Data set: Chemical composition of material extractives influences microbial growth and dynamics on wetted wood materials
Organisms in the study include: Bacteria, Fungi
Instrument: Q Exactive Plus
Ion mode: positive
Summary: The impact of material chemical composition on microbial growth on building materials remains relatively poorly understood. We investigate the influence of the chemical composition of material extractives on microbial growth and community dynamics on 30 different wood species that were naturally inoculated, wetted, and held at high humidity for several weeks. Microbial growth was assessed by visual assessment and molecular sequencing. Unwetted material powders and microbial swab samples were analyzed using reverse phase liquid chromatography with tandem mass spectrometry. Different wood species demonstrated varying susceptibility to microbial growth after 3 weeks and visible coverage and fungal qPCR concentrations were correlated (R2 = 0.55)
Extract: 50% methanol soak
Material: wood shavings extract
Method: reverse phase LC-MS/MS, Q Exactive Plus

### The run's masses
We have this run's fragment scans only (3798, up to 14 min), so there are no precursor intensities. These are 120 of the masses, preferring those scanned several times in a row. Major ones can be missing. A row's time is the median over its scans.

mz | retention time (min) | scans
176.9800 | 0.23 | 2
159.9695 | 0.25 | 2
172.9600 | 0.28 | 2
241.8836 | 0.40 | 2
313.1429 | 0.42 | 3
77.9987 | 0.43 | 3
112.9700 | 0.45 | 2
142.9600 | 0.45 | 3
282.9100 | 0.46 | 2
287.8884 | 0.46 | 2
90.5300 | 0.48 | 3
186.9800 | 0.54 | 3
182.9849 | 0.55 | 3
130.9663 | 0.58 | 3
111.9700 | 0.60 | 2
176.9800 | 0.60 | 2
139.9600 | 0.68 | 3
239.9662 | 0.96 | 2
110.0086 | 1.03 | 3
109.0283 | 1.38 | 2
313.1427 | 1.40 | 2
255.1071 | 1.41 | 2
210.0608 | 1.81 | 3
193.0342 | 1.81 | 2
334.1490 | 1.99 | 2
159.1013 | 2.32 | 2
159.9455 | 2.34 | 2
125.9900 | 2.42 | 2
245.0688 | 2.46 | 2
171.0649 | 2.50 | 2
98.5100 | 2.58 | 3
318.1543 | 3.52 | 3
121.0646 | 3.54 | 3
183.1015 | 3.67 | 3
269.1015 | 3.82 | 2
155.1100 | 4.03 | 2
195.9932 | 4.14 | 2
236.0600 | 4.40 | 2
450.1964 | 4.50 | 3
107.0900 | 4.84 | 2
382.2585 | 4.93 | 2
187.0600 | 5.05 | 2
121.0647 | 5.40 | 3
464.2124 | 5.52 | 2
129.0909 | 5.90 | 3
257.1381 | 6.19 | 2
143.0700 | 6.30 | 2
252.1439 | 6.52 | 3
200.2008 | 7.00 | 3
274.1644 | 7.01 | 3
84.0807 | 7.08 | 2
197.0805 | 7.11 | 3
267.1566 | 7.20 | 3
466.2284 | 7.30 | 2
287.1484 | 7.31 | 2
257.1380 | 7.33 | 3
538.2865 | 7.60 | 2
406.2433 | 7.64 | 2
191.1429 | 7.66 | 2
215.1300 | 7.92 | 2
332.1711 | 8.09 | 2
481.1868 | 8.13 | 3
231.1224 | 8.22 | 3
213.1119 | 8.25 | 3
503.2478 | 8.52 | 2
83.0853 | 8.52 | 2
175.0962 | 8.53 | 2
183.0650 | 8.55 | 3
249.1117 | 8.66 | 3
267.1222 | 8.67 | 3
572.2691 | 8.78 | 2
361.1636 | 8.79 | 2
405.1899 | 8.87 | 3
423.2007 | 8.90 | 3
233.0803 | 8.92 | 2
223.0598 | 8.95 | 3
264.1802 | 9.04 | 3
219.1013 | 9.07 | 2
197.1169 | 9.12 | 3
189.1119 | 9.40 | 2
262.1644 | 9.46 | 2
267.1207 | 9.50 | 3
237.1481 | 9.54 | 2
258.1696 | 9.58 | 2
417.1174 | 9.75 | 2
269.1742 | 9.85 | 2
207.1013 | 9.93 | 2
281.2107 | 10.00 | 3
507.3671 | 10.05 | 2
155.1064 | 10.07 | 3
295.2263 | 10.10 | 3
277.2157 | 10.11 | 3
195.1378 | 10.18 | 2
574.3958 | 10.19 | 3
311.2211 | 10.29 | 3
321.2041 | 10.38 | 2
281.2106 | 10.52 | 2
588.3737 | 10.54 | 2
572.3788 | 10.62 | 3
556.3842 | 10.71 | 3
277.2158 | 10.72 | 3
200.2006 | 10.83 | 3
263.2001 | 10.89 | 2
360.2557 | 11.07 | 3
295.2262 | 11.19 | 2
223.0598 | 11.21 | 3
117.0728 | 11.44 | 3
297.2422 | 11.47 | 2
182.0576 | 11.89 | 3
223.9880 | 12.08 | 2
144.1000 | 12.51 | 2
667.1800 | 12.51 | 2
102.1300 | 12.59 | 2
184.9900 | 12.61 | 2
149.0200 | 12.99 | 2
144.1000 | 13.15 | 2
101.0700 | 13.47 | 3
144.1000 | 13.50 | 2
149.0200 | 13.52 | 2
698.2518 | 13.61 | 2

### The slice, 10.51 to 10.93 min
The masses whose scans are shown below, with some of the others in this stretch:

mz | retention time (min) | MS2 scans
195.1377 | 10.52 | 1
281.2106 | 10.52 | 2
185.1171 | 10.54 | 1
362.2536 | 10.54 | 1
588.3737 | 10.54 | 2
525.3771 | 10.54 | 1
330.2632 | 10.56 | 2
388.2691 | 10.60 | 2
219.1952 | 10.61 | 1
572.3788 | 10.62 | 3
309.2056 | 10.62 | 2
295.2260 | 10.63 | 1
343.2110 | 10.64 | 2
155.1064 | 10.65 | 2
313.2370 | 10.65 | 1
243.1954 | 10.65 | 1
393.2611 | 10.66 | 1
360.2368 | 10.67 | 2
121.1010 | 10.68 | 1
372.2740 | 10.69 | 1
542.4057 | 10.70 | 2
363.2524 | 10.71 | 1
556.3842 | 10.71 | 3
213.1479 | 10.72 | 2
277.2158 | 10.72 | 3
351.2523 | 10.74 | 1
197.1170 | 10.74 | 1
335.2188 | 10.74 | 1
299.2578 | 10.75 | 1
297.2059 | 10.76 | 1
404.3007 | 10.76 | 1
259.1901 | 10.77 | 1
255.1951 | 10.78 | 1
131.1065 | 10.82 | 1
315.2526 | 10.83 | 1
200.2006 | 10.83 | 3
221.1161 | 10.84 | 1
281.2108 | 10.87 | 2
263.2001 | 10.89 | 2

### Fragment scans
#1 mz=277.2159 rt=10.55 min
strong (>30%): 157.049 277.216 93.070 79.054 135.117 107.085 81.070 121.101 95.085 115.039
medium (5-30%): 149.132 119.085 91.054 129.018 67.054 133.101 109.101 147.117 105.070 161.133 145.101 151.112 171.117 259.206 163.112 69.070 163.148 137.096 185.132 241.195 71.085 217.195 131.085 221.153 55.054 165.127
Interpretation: Composition C18H29O2+; not identified further.
Peak formulas, by exact mass: 277.216 C18H29O2+ (precursor) | 259.206 C18H27O+ | 241.195 C18H25+ | 221.153 C14H21O2+ | 217.195 C16H25+ | 165.127 C11H17O+ | 163.148 C12H19+ | 163.112 C11H15O+ | 161.133 C12H17+ | 151.112 C10H15O+ | 149.132 C11H17+ | 147.117 C11H15+ | 145.101 C11H13+ | 137.096 C9H13O+ | 135.117 C10H15+ | 133.101 C10H13+ | 131.085 C10H11+ | 121.101 C9H13+ | 119.085 C9H11+ | 109.101 C8H13+ | 107.085 C8H11+ | 105.070 C8H9+ | 95.085 C7H11+ | 93.070 C7H9+ | 91.054 C7H7+ | 81.070 C6H9+ | 79.054 C6H7+ | 71.085 C5H11+ | 69.070 C5H9+ | 67.054 C5H7+ | 55.054 C4H7+

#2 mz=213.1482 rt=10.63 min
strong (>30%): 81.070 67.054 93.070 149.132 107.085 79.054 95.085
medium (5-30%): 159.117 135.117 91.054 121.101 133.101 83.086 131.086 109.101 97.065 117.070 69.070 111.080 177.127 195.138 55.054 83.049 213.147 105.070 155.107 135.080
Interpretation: Composition C12H21O3+; not identified further.
Peak formulas, by exact mass: 213.147 C12H21O3+ (precursor) | 195.138 C12H19O2+ | 177.127 C12H17O+ | 159.117 C12H15+ | 155.107 C9H15O2+ | 149.132 C11H17+ | 135.117 C10H15+ | 135.080 C9H11O+ | 133.101 C10H13+ | 131.086 C10H11+ | 121.101 C9H13+ | 117.070 C9H9+ | 111.080 C7H11O+ | 109.101 C8H13+ | 107.085 C8H11+ | 105.070 C8H9+ | 97.065 C6H9O+ | 95.085 C7H11+ | 93.070 C7H9+ | 91.054 C7H7+ | 83.086 C6H11+ | 83.049 C5H7O+ | 81.070 C6H9+ | 79.054 C6H7+ | 69.070 C5H9+ | 67.054 C5H7+ | 55.054 C4H7+

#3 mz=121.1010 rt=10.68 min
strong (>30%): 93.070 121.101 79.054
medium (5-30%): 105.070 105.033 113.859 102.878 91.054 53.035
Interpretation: Composition C9H13+; not identified further.
Peak formulas, by exact mass: 121.101 C9H13+ (precursor) | 105.070 C8H9+ | 93.070 C7H9+ | 91.054 C7H7+ | 79.054 C6H7+

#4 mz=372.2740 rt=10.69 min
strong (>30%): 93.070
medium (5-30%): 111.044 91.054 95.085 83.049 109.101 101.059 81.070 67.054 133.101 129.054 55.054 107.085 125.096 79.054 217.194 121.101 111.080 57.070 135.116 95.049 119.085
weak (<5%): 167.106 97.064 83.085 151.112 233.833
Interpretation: Best ion formula, uncertain: C20H38NO5+. The call may need more than this one scan.
Peak formulas, by exact mass: 167.106 C10H15O2+ | 151.112 C10H15O+ | 135.116 C10H15+ | 133.101 C10H13+ | 129.054 C6H9O3+ | 125.096 C8H13O+ | 121.101 C9H13+ | 119.085 C9H11+ | 111.080 C7H11O+ | 111.044 C6H7O2+ | 109.101 C8H13+ | 107.085 C8H11+ | 101.059 C5H9O2+ | 97.064 C6H9O+ | 95.085 C7H11+ | 95.049 C6H7O+ | 93.070 C7H9+ | 91.054 C7H7+ | 83.085 C6H11+ | 83.049 C5H7O+ | 81.070 C6H9+ | 79.054 C6H7+ | 67.054 C5H7+ | 57.070 C4H9+ | 55.054 C4H7+

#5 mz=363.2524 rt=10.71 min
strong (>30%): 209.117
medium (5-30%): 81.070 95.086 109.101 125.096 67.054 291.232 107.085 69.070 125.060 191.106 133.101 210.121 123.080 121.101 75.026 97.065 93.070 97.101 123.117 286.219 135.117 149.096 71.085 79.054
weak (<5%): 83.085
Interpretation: Best ion formula, uncertain: C22H35O4+. The call may need more than this one scan.
Peak formulas, by exact mass: 291.232 C19H31O2+ | 209.117 C12H17O3+ | 191.106 C12H15O2+ | 149.096 C10H13O+ | 135.117 C10H15+ | 133.101 C10H13+ | 125.096 C8H13O+ | 125.060 C7H9O2+ | 123.117 C9H15+ | 123.080 C8H11O+ | 121.101 C9H13+ | 109.101 C8H13+ | 107.085 C8H11+ | 97.101 C7H13+ | 97.065 C6H9O+ | 95.086 C7H11+ | 93.070 C7H9+ | 83.085 C6H11+ | 81.070 C6H9+ | 79.054 C6H7+ | 71.085 C5H11+ | 69.070 C5H9+ | 67.054 C5H7+

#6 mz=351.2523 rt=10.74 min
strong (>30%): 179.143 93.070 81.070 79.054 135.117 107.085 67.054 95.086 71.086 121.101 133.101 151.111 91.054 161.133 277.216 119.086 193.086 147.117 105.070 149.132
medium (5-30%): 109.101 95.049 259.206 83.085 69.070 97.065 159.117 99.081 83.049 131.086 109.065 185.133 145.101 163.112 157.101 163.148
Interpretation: Composition C21H35O4+; not identified further.
Peak formulas, by exact mass: 277.216 C18H29O2+ | 259.206 C18H27O+ | 193.086 C11H13O3+ | 185.133 C14H17+ | 179.143 C12H19O+ | 163.148 C12H19+ | 163.112 C11H15O+ | 161.133 C12H17+ | 159.117 C12H15+ | 157.101 C12H13+ | 151.111 C10H15O+ | 149.132 C11H17+ | 147.117 C11H15+ | 145.101 C11H13+ | 135.117 C10H15+ | 133.101 C10H13+ | 131.086 C10H11+ | 121.101 C9H13+ | 119.086 C9H11+ | 109.101 C8H13+ | 109.065 C7H9O+ | 107.085 C8H11+ | 105.070 C8H9+ | 99.081 C6H11O+ | 97.065 C6H9O+ | 95.086 C7H11+ | 95.049 C6H7O+ | 93.070 C7H9+ | 91.054 C7H7+ | 83.085 C6H11+ | 83.049 C5H7O+ | 81.070 C6H9+ | 79.054 C6H7+ | 71.086 C5H11+ | 69.070 C5H9+ | 67.054 C5H7+

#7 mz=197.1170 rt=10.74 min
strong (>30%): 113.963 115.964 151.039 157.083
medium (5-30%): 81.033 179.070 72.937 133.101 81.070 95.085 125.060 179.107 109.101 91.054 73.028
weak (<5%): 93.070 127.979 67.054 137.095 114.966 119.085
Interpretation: Composition C11H17O3+; not identified further. Some main peaks are unassigned, so the spectrum may be mixed.

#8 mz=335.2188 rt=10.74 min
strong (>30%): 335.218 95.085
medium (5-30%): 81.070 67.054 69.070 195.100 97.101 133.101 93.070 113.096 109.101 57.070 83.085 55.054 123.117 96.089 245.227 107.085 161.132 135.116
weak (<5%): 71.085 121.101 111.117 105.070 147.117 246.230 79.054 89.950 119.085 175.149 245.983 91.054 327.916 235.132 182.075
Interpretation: Ion C18H32NaO4+, likely [M+Na]+ of C18H32O4; structure open.
Peak formulas, by exact mass: 335.218 C18H32NaO4+ (precursor) | 195.100 C9H16NaO3+ | 175.149 C13H19+ | 161.132 C12H17+ | 147.117 C11H15+ | 135.116 C10H15+ | 133.101 C10H13+ | 123.117 C9H15+ | 121.101 C9H13+ | 119.085 C9H11+ | 113.096 C7H13O+ | 111.117 C8H15+ | 109.101 C8H13+ | 107.085 C8H11+ | 105.070 C8H9+ | 97.101 C7H13+ | 95.085 C7H11+ | 93.070 C7H9+ | 91.054 C7H7+ | 83.085 C6H11+ | 81.070 C6H9+ | 79.054 C6H7+ | 71.085 C5H11+ | 69.070 C5H9+ | 67.054 C5H7+ | 57.070 C4H9+ | 55.054 C4H7+

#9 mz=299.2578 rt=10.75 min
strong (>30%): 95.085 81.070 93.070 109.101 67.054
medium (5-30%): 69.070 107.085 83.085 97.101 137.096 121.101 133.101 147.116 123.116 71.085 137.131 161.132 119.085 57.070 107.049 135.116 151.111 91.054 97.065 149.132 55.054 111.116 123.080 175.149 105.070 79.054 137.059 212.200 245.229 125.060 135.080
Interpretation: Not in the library, but it fragments like FA 18:2 offset by +18.0106 = +H2O. (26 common, 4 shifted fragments) That gives C18H35O3+. Reads as water added: a hydrated form, or a less dehydrated ion of the same compound. The scaffold is a hypothesis.
Peak formulas, by exact mass: 161.132 C12H17+ | 151.111 C10H15O+ | 149.132 C11H17+ | 147.116 C11H15+ | 137.131 C10H17+ | 137.096 C9H13O+ | 135.116 C10H15+ | 135.080 C9H11O+ | 133.101 C10H13+ | 123.116 C9H15+ | 123.080 C8H11O+ | 121.101 C9H13+ | 119.085 C9H11+ | 111.116 C8H15+ | 109.101 C8H13+ | 107.085 C8H11+ | 105.070 C8H9+ | 97.101 C7H13+ | 97.065 C6H9O+ | 95.085 C7H11+ | 93.070 C7H9+ | 91.054 C7H7+ | 83.085 C6H11+ | 81.070 C6H9+ | 79.054 C6H7+ | 71.085 C5H11+ | 69.070 C5H9+ | 67.054 C5H7+ | 57.070 C4H9+ | 55.054 C4H7+

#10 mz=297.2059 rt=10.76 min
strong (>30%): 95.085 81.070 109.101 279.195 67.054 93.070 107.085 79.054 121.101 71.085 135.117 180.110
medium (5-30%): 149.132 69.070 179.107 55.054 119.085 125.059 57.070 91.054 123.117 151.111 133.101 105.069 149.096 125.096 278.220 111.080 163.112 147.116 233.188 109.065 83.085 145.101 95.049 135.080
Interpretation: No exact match. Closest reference: FA 18:3;O ([M+H]+ 295.2268), shifted by +1.9793 (+O -CH2). (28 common, 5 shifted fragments) That gives C17H28O4 ([M+H]+). The formula is firmer than the structure.
Peak formulas, by exact mass: 279.195 C17H27O3+ | 163.112 C11H15O+ | 151.111 C10H15O+ | 149.132 C11H17+ | 149.096 C10H13O+ | 147.116 C11H15+ | 145.101 C11H13+ | 135.117 C10H15+ | 135.080 C9H11O+ | 133.101 C10H13+ | 125.096 C8H13O+ | 125.059 C7H9O2+ | 123.117 C9H15+ | 121.101 C9H13+ | 119.085 C9H11+ | 111.080 C7H11O+ | 109.101 C8H13+ | 109.065 C7H9O+ | 107.085 C8H11+ | 105.069 C8H9+ | 95.085 C7H11+ | 95.049 C6H7O+ | 93.070 C7H9+ | 91.054 C7H7+ | 83.085 C6H11+ | 81.070 C6H9+ | 79.054 C6H7+ | 71.085 C5H11+ | 69.070 C5H9+ | 67.054 C5H7+ | 57.070 C4H9+ | 55.054 C4H7+

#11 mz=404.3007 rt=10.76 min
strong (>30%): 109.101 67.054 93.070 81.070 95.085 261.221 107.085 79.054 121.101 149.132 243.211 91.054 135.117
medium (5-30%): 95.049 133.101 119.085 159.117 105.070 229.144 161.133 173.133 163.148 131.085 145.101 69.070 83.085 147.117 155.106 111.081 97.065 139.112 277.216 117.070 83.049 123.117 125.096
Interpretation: Ion C21H42NO6+, likely [M+NH4]+ of C21H38O6; structure open.
Peak formulas, by exact mass: 277.216 C18H29O2+ | 261.221 C18H29O+ | 243.211 C18H27+ | 229.144 C12H21O4+ | 173.133 C13H17+ | 163.148 C12H19+ | 161.133 C12H17+ | 159.117 C12H15+ | 155.106 C9H15O2+ | 149.132 C11H17+ | 147.117 C11H15+ | 145.101 C11H13+ | 139.112 C9H15O+ | 135.117 C10H15+ | 133.101 C10H13+ | 131.085 C10H11+ | 125.096 C8H13O+ | 123.117 C9H15+ | 121.101 C9H13+ | 119.085 C9H11+ | 117.070 C9H9+ | 111.081 C7H11O+ | 109.101 C8H13+ | 107.085 C8H11+ | 105.070 C8H9+ | 97.065 C6H9O+ | 95.085 C7H11+ | 95.049 C6H7O+ | 93.070 C7H9+ | 91.054 C7H7+ | 83.085 C6H11+ | 83.049 C5H7O+ | 81.070 C6H9+ | 79.054 C6H7+ | 69.070 C5H9+ | 67.054 C5H7+

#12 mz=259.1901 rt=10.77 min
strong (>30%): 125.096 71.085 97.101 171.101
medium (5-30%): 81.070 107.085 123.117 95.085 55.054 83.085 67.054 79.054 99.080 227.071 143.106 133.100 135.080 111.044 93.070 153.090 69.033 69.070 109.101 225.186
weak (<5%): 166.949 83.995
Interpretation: Ion C14H27O4+, likely [M+H]+ of C14H26O4; structure open. Class: Fatty Acyls.
Candidates for C14H26O4 [M+H]+, with the chance of each: 9-(3-methylbutoxy)-9-oxononanoic acid, CC(C)CCOC(=O)CCCCCCCC(=O)O (0.34) | 9-oxo-9-pentoxynonanoic acid, CCCCCOC(=O)CCCCCCCC(=O)O (0.14) | 8-hexanoyloxyoctanoic acid, CCCCCC(=O)OCCCCCCCC(=O)O (in silico) (0.04) | other (0.48)
Peak formulas, by exact mass: 171.101 C9H15O3+ | 143.106 C8H15O2+ | 135.080 C9H11O+ | 133.100 C10H13+ | 125.096 C8H13O+ | 123.117 C9H15+ | 111.044 C6H7O2+ | 109.101 C8H13+ | 107.085 C8H11+ | 99.080 C6H11O+ | 97.101 C7H13+ | 95.085 C7H11+ | 93.070 C7H9+ | 83.085 C6H11+ | 81.070 C6H9+ | 79.054 C6H7+ | 71.085 C5H11+ | 69.070 C5H9+ | 69.033 C4H5O+ | 67.054 C5H7+ | 55.054 C4H7+

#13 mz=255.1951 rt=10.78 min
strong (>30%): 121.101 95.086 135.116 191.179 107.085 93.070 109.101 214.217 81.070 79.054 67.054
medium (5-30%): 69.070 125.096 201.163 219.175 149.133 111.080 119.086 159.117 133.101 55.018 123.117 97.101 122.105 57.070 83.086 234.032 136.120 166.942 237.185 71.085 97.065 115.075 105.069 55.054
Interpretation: Level 3: related to FA 18:2;O, with -C3H6 (-42.0470 Da). 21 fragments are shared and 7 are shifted. That gives C15H26O3 ([M+H]+). The link is tentative.
Peak formulas, by exact mass: 237.185 C15H25O2+ | 219.175 C15H23O+ | 201.163 C15H21+ | 159.117 C12H15+ | 149.133 C11H17+ | 135.116 C10H15+ | 133.101 C10H13+ | 125.096 C8H13O+ | 123.117 C9H15+ | 121.101 C9H13+ | 119.086 C9H11+ | 111.080 C7H11O+ | 109.101 C8H13+ | 107.085 C8H11+ | 105.069 C8H9+ | 97.101 C7H13+ | 97.065 C6H9O+ | 95.086 C7H11+ | 93.070 C7H9+ | 83.086 C6H11+ | 81.070 C6H9+ | 79.054 C6H7+ | 71.085 C5H11+ | 69.070 C5H9+ | 67.054 C5H7+ | 57.070 C4H9+ | 55.054 C4H7+ | 55.018 C3H3O+

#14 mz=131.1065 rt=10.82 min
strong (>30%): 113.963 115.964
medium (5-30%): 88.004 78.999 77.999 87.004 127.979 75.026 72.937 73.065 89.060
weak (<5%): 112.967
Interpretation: Best ion formula, uncertain: C7H15O2+. The call may need more than this one scan. Some main peaks are unassigned, so the spectrum may be mixed.

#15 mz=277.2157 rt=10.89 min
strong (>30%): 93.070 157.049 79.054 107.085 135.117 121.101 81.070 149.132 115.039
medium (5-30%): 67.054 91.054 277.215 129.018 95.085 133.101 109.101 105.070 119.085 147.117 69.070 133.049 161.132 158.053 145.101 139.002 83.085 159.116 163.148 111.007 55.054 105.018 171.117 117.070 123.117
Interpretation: Appears at about the same time as scan 8, and the two masses fit one molecule, C18H32O4, as [M+Na]+ there and [M+H-2H2O]+ here. The ion is then C18H29O2+.
Peak formulas, by exact mass: 277.215 C18H29O2+ (precursor) | 163.148 C12H19+ | 161.132 C12H17+ | 159.116 C12H15+ | 149.132 C11H17+ | 147.117 C11H15+ | 145.101 C11H13+ | 135.117 C10H15+ | 133.101 C10H13+ | 123.117 C9H15+ | 121.101 C9H13+ | 119.085 C9H11+ | 117.070 C9H9+ | 109.101 C8H13+ | 107.085 C8H11+ | 105.070 C8H9+ | 95.085 C7H11+ | 93.070 C7H9+ | 91.054 C7H7+ | 83.085 C6H11+ | 81.070 C6H9+ | 79.054 C6H7+ | 69.070 C5H9+ | 67.054 C5H7+ | 55.054 C4H7+

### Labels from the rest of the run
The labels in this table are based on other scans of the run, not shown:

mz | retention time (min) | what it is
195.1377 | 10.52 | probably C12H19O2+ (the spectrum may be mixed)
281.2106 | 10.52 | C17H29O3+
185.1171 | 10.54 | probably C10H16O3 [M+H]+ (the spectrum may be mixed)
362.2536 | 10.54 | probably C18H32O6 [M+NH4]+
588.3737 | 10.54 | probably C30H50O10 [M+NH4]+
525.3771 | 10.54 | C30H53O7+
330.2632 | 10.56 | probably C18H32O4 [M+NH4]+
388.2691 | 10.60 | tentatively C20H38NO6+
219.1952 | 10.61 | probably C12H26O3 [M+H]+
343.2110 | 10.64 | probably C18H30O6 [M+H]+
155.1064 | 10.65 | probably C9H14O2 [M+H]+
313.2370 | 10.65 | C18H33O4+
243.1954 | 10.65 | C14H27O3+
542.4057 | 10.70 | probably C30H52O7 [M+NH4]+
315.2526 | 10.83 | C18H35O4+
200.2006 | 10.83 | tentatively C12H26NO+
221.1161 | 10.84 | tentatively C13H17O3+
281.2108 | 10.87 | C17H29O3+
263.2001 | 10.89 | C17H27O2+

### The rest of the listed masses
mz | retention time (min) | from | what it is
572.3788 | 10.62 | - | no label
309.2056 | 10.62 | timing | probably [2M+H]+ of the molecule that gives 155.1064 (C9H14O2)
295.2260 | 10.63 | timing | probably [M+H-H2O]+ of the molecule that gives 330.2632 (C18H32O4)
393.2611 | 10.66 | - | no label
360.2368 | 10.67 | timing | probably [M+NH4]+ of the molecule that gives 343.2110 (C18H30O6)
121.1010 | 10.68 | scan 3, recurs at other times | C9H13+ (perhaps background, or a peak's tail)
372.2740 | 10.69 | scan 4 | tentatively C20H38NO5+
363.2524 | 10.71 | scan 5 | tentatively C22H35O4+
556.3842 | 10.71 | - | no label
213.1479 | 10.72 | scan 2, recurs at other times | C12H21O3+ (perhaps background, or a peak's tail)
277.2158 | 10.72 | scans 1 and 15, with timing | probably [M+H-2H2O]+ of the molecule that gives 335.2188 (C18H32O4)
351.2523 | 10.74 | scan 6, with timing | probably [M+H-2H2O]+ of the molecule that gives 404.3007 (C21H38O6)
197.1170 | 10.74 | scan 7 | probably C11H17O3+ (the spectrum may be mixed)
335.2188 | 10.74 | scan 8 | probably C18H32O4 [M+Na]+
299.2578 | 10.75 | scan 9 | C18H35O3+
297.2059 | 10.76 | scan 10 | probably C17H28O4 [M+H]+
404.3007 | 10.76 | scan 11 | probably C21H38O6 [M+NH4]+
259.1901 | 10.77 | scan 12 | probably C14H26O4 [M+H]+
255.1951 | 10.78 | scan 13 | probably C15H26O3 [M+H]+
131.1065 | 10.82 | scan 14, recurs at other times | tentatively C7H15O2+ (the spectrum may be mixed) (perhaps background, or a peak's tail)

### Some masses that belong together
- At 10.56 min, 2 masses probably come from one molecule, C18H32O4: 330.2632 [M+NH4]+ and 295.2260 [M+H-H2O]+.
- At 10.64 min, 2 masses probably come from one molecule, C18H30O6: 343.2110 [M+H]+ and 360.2368 [M+NH4]+.
- At 10.65 min, 2 masses probably come from one molecule, C9H14O2: 155.1064 [M+H]+ and 309.2056 [2M+H]+.
- At 10.74 min, 2 masses probably come from one molecule, C18H32O4: 335.2188 [M+Na]+ and 277.2158 [M+H-2H2O]+.
- At 10.76 min, 2 masses probably come from one molecule, C21H38O6: 404.3007 [M+NH4]+ and 351.2523 [M+H-2H2O]+.